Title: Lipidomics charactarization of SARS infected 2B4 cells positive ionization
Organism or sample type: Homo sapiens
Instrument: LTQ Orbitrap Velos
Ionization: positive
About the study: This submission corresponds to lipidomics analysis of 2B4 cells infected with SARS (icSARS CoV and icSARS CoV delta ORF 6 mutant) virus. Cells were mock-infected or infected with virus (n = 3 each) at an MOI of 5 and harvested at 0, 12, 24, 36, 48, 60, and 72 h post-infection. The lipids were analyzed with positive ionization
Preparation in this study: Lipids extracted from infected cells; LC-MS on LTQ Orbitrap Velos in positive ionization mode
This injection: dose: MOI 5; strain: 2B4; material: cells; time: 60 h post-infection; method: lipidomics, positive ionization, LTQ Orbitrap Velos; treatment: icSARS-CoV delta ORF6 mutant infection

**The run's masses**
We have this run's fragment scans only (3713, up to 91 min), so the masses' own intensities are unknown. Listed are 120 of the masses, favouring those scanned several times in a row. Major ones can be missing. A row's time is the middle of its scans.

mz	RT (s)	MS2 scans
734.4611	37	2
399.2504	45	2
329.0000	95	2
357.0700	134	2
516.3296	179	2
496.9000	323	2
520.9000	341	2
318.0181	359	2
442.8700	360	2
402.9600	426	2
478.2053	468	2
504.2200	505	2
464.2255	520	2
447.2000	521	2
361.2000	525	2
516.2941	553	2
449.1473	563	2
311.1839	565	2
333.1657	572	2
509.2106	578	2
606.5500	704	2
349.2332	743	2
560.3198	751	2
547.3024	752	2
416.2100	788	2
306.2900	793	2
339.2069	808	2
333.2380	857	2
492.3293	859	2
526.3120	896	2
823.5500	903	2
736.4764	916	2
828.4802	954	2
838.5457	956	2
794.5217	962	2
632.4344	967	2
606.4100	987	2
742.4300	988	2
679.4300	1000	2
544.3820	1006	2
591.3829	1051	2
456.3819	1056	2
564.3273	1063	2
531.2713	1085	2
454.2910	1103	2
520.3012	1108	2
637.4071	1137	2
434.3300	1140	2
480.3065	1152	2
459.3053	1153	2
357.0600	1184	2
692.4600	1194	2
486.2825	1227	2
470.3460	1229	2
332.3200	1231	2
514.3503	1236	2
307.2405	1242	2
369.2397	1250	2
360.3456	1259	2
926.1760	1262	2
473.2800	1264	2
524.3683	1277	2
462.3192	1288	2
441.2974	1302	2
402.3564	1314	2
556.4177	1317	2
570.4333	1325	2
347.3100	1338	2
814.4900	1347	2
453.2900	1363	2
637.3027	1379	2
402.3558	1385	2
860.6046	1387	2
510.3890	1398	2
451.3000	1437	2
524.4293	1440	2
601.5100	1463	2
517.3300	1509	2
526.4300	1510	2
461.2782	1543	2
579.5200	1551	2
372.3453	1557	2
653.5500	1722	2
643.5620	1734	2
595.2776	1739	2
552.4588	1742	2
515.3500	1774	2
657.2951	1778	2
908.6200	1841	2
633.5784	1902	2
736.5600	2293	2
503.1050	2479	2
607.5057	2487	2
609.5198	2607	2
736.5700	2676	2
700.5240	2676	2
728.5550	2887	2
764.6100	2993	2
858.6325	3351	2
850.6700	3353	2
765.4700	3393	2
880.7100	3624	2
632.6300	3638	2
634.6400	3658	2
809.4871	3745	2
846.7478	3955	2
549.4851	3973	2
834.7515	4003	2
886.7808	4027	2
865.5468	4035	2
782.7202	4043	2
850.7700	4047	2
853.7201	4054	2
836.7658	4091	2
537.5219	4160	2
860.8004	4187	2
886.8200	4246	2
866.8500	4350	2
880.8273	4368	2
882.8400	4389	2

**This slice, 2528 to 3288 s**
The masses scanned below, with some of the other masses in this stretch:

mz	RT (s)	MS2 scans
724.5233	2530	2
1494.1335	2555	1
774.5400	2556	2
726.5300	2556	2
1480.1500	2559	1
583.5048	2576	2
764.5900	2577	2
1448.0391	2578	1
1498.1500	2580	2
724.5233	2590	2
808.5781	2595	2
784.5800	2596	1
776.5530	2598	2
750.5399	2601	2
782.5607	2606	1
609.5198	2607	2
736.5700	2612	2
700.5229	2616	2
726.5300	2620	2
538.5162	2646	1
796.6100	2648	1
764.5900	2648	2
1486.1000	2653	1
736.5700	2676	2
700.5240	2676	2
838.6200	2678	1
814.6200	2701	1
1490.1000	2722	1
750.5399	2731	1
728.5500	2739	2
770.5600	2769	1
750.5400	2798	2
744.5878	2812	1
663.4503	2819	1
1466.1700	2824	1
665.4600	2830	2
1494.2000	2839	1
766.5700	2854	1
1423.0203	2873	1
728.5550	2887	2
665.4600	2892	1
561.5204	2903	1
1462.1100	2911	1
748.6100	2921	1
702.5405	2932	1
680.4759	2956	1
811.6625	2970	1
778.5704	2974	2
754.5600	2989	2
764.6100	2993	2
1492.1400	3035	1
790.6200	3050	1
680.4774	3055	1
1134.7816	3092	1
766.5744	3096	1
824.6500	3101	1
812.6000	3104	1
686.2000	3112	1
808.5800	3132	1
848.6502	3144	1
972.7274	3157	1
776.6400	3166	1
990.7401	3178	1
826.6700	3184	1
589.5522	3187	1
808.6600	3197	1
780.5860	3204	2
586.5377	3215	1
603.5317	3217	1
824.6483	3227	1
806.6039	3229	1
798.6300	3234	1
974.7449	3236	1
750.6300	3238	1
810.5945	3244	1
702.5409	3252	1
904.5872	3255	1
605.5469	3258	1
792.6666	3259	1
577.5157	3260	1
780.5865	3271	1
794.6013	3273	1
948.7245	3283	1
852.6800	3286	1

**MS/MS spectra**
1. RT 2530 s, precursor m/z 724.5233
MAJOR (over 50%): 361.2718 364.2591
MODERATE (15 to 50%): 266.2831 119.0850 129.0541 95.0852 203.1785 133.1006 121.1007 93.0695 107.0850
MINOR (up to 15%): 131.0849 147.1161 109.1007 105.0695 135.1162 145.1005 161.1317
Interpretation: The ion is C41H75NO7P+. Confidence 1.00. Likely class: Glycerophospholipids.

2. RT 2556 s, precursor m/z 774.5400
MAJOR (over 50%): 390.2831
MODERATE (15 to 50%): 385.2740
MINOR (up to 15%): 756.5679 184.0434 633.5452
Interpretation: Tentative composition C45H77NO7P+.

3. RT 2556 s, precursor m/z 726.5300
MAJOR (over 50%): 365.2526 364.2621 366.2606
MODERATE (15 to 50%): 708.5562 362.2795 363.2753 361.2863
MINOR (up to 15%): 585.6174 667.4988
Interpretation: Tentative composition C41H75NO7P+. The selected precursor is its M+2 isotope peak.

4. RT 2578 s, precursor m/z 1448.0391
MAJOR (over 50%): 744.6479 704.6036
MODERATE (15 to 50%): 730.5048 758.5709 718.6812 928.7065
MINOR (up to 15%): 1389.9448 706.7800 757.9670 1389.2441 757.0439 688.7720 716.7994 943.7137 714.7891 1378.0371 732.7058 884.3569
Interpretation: Tentative composition C82H149N2O14P2+. This ion alone may not settle the call. Some main peaks are unassigned, so the spectrum may be mixed.

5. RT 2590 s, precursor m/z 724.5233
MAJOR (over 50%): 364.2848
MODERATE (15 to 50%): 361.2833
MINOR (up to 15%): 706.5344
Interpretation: Tentative composition C41H75NO7P+. This scan alone may not settle the call.

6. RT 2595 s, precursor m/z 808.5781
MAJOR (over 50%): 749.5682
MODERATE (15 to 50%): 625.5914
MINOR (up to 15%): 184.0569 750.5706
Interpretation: C44H84NNaO8P+; most likely C44H84NO8P as [M+Na]+. No structure assigned. This scan alone may not settle the call. Confidence 0.75.

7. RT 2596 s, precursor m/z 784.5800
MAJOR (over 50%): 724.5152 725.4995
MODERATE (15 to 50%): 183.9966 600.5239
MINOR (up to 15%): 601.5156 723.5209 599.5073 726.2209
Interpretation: Tentative composition C44H83NO8P+. This scan alone may not settle the call. Some main peaks are unassigned, so the spectrum may be mixed.

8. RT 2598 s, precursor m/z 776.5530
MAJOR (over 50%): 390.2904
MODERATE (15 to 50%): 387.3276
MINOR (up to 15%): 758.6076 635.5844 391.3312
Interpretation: The ion is C45H79NO7P+. Confidence 0.97. Likely class: Glycerophospholipids. This scan alone may not settle the call.

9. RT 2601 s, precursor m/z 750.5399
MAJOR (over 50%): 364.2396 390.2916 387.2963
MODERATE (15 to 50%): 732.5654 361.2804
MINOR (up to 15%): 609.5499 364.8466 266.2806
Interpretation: Likely the lipid PE 38:4 (C43H78NO8P, [M+H-H2O]+). Confidence 0.82.

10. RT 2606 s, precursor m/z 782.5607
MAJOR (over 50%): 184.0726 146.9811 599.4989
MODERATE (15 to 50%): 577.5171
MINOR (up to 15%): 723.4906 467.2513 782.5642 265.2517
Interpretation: Assigned product ions: 577.5171 C37H69O4+, 146.9811 C2H5NaO4P+. The ion is C42H82NNaO8P+. Confidence 0.97. Likely class: Glycerophospholipids.

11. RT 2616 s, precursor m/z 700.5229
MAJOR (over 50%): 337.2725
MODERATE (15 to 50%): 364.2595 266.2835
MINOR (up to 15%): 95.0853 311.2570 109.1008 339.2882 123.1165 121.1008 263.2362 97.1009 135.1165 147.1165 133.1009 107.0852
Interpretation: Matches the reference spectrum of PE O-34:3: C39H74NO7P, ion [M+H]+. Compound class: ether phosphatidylethanolamine.

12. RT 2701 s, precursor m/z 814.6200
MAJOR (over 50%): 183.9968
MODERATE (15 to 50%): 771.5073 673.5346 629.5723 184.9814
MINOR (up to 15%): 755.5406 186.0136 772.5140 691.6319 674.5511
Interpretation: Tentative composition C46H87NO8P+. The selected precursor is its M+2 isotope peak.

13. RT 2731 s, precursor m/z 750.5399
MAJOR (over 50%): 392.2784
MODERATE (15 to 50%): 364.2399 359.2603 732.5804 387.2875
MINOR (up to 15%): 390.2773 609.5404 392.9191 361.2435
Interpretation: The ion is C43H77NO7P+. Confidence 0.94. Likely class: Glycerophospholipids.

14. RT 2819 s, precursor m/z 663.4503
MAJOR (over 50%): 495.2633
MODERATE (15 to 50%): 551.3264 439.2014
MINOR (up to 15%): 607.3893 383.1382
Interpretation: Assigned ions: 607.3893 C38H56O4P+, 551.3264 C34H48O4P+, 495.2633 C30H40O4P+, 439.2014 C26H32O4P+, 383.1382 C22H24O4P+. [M+H]+, C42H63O4P, CC(C)(C)c1ccc(OP(=O)(Oc2ccc(C(C)(C)C)cc2C(C)(C)C)Oc2ccc(C(C)(C)C)cc2C(C)(C)C)c(C(C)(C)C)c1, Tris(2,4-di-tert-butylphenyl)phosphate [level 2]. Class: Organic acids and derivatives / Organic phosphoric acids and derivatives.

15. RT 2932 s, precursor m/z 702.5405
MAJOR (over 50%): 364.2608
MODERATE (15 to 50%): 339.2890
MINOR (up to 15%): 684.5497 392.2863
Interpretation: The ion is C39H77NO7P+. Confidence 0.99. Likely class: Glycerophospholipids.

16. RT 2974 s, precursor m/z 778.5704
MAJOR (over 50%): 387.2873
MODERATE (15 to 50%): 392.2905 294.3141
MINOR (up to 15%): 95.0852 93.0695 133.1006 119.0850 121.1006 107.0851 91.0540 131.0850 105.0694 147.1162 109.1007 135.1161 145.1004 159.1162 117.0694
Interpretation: Fragment formulas: 392.2905 C20H43NO4P+, 387.2873 C25H39O3+. The ion is C45H81NO7P+. Confidence 1.00. Likely class: Glycerophospholipids.

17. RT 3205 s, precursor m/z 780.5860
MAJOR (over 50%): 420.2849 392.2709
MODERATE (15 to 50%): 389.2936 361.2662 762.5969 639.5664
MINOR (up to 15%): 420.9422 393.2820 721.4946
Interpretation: Losses from the precursor: C2H8NO4P to 639.5664. Likely the lipid PE O-40:5 (C45H82NO7P, [M+H]+). This scan alone may not settle the call. Confidence 0.88.

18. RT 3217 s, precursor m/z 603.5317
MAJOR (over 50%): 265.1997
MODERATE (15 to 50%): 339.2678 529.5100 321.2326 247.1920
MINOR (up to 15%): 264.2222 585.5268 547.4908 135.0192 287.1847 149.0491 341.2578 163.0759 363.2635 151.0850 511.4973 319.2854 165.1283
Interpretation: Tentative composition C39H71O4+. This scan alone may not settle the call. Some main peaks are unassigned, so the spectrum may be mixed.

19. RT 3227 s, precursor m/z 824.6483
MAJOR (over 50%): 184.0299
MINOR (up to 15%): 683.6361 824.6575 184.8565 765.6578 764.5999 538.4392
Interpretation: Tentative composition C48H91NO7P+. Confidence 0.63.

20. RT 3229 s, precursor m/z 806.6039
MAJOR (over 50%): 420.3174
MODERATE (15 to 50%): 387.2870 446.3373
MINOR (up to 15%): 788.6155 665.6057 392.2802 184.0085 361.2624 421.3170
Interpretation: The ion is C47H85NO7P+.

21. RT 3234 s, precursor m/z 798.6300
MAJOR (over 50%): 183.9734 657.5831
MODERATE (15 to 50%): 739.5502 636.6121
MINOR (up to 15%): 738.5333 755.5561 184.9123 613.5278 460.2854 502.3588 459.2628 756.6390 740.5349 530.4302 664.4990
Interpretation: Tentative composition C46H89NO7P+. This scan alone may not settle the call.

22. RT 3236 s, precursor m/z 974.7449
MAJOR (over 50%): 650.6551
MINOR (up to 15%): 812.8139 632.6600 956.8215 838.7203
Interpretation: Tentative composition C54H104NO13+. Confidence 0.80. Likely class: Sphingolipids. This scan alone may not settle the call.

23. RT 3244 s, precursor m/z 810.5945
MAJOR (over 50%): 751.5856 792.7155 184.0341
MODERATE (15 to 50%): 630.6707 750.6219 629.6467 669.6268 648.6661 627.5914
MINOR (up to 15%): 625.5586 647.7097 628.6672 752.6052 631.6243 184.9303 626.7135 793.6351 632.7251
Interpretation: Tentative composition C46H85NO8P+. This scan alone may not settle the call.

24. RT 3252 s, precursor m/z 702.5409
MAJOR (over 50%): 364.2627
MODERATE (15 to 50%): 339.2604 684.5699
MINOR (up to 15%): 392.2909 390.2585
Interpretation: Tentative composition C39H77NO7P+. Confidence 0.76.

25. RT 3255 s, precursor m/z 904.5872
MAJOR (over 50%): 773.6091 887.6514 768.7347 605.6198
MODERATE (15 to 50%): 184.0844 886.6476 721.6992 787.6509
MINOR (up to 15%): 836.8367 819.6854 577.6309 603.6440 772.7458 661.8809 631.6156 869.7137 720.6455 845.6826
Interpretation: Tentative composition C47H87NO13P+. Some main peaks are unassigned, so the spectrum may be mixed.

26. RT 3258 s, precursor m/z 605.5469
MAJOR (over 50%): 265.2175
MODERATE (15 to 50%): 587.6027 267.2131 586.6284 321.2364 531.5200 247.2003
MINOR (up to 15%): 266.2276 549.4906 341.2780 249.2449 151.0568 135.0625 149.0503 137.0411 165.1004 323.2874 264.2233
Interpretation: The ion is C39H73O4+. This scan alone may not settle the call.

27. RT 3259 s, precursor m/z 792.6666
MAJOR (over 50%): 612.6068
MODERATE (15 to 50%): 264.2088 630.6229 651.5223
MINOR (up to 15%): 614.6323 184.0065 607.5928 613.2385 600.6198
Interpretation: Losses from the precursor: C6H12O6 to 612.6068. A weak lead: HexCer 42:2;O2, C48H91NO8, [M+H-H2O]+. Confidence 0.66.

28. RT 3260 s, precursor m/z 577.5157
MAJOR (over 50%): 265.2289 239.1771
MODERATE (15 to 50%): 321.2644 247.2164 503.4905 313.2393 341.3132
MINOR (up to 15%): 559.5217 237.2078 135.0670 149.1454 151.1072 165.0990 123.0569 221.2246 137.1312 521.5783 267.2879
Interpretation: The ion is C37H69O4+. This scan alone may not settle the call.

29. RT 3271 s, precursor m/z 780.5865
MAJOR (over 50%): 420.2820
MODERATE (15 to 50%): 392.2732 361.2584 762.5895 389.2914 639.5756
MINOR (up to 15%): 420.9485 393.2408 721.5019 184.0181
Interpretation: The ion is C45H83NO7P+. This scan alone may not settle the call.

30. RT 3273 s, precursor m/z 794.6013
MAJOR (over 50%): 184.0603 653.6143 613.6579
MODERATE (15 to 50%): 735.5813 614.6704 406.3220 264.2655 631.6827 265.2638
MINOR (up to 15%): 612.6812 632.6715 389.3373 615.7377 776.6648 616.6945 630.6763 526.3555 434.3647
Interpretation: A weak lead: PC 38:3, C46H86NO8P, [M+H-H2O]+.

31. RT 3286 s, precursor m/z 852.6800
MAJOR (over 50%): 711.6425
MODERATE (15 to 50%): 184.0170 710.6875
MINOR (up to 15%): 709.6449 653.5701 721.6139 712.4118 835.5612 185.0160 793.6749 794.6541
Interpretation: C50H95NO7P+; most likely C50H94NO7P as [M+H]+. No structure assigned. Confidence 0.80. Likely class: Glycerophospholipids. This scan alone may not settle the call.

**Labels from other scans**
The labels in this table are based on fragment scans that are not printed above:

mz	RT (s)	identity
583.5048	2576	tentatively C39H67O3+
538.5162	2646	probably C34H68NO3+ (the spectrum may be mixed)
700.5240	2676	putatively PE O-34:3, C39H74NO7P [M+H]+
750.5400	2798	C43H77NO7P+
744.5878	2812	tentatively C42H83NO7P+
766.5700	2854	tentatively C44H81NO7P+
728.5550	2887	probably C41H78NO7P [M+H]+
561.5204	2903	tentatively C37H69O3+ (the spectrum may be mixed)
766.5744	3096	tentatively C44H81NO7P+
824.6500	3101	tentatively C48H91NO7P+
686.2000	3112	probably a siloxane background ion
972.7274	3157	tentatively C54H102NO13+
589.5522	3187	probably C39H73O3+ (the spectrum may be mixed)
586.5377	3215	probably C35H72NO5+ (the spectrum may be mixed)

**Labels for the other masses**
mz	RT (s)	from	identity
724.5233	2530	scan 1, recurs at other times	C41H75NO7P+ (perhaps background, or a peak's tail)
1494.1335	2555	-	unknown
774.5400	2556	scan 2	tentatively C45H77NO7P+
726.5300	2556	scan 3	perhaps an isotope peak of C41H75NO7P+
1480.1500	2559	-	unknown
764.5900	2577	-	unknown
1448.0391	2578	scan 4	tentatively C82H149N2O14P2+ (the spectrum may be mixed)
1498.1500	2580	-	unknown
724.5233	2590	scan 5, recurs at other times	tentatively C41H75NO7P+ (perhaps background, or a peak's tail)
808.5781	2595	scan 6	probably C44H84NO8P [M+Na]+
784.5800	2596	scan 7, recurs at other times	tentatively C44H83NO8P+ (the spectrum may be mixed) (perhaps background, or a peak's tail)
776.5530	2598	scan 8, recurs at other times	probably C45H79NO7P+ (perhaps background, or a peak's tail)
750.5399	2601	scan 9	likely PE 38:4, C43H78NO8P [M+H-H2O]+
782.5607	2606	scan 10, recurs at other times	C42H82NNaO8P+ (perhaps background, or a peak's tail)
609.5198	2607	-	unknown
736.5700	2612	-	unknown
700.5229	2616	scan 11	putatively PE O-34:3, C39H74NO7P [M+H]+
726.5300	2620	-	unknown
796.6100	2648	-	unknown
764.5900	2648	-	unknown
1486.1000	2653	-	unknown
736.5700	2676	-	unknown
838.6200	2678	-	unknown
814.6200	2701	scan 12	perhaps an isotope peak of C46H87NO8P+
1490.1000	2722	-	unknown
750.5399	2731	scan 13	C43H77NO7P+
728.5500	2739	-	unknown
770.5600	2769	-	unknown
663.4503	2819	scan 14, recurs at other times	putatively Tris(2,4-di-tert-butylphenyl)phosphate, C42H63O4P [M+H]+, usually a lab contaminant (perhaps background, or a peak's tail)
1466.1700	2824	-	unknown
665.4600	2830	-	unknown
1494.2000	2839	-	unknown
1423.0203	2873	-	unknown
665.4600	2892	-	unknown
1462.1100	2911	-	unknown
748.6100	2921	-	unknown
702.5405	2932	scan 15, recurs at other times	C39H77NO7P+ (perhaps background, or a peak's tail)
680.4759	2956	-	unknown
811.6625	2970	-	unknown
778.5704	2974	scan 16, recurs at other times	C45H81NO7P+ (perhaps background, or a peak's tail)
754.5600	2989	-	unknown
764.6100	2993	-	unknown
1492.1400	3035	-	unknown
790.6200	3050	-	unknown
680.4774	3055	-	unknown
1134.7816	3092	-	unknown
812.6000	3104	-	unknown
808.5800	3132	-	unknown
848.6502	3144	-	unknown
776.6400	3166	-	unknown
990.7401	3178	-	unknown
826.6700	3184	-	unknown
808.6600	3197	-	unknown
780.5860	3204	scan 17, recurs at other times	likely PE O-40:5, C45H82NO7P [M+H]+ (perhaps background, or a peak's tail)
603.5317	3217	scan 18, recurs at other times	tentatively C39H71O4+ (the spectrum may be mixed) (perhaps background, or a peak's tail)
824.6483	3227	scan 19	tentatively C48H91NO7P+
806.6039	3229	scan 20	probably C47H85NO7P+
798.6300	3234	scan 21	tentatively C46H89NO7P+
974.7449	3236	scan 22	tentatively C54H104NO13+
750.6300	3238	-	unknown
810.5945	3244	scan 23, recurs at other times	tentatively C46H85NO8P+ (perhaps background, or a peak's tail)
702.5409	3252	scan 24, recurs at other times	tentatively C39H77NO7P+ (perhaps background, or a peak's tail)
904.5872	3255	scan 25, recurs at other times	tentatively C47H87NO13P+ (the spectrum may be mixed) (perhaps background, or a peak's tail)
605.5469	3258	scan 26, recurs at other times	probably C39H73O4+ (perhaps background, or a peak's tail)
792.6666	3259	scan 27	tentatively HexCer 42:2;O2, C48H91NO8 [M+H-H2O]+
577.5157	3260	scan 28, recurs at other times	probably C37H69O4+ (perhaps background, or a peak's tail)
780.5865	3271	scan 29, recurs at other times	probably C45H83NO7P+ (perhaps background, or a peak's tail)
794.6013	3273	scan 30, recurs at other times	tentatively PC 38:3, C46H86NO8P [M+H-H2O]+ (perhaps background, or a peak's tail)
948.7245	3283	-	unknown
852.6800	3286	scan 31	probably C50H94NO7P [M+H]+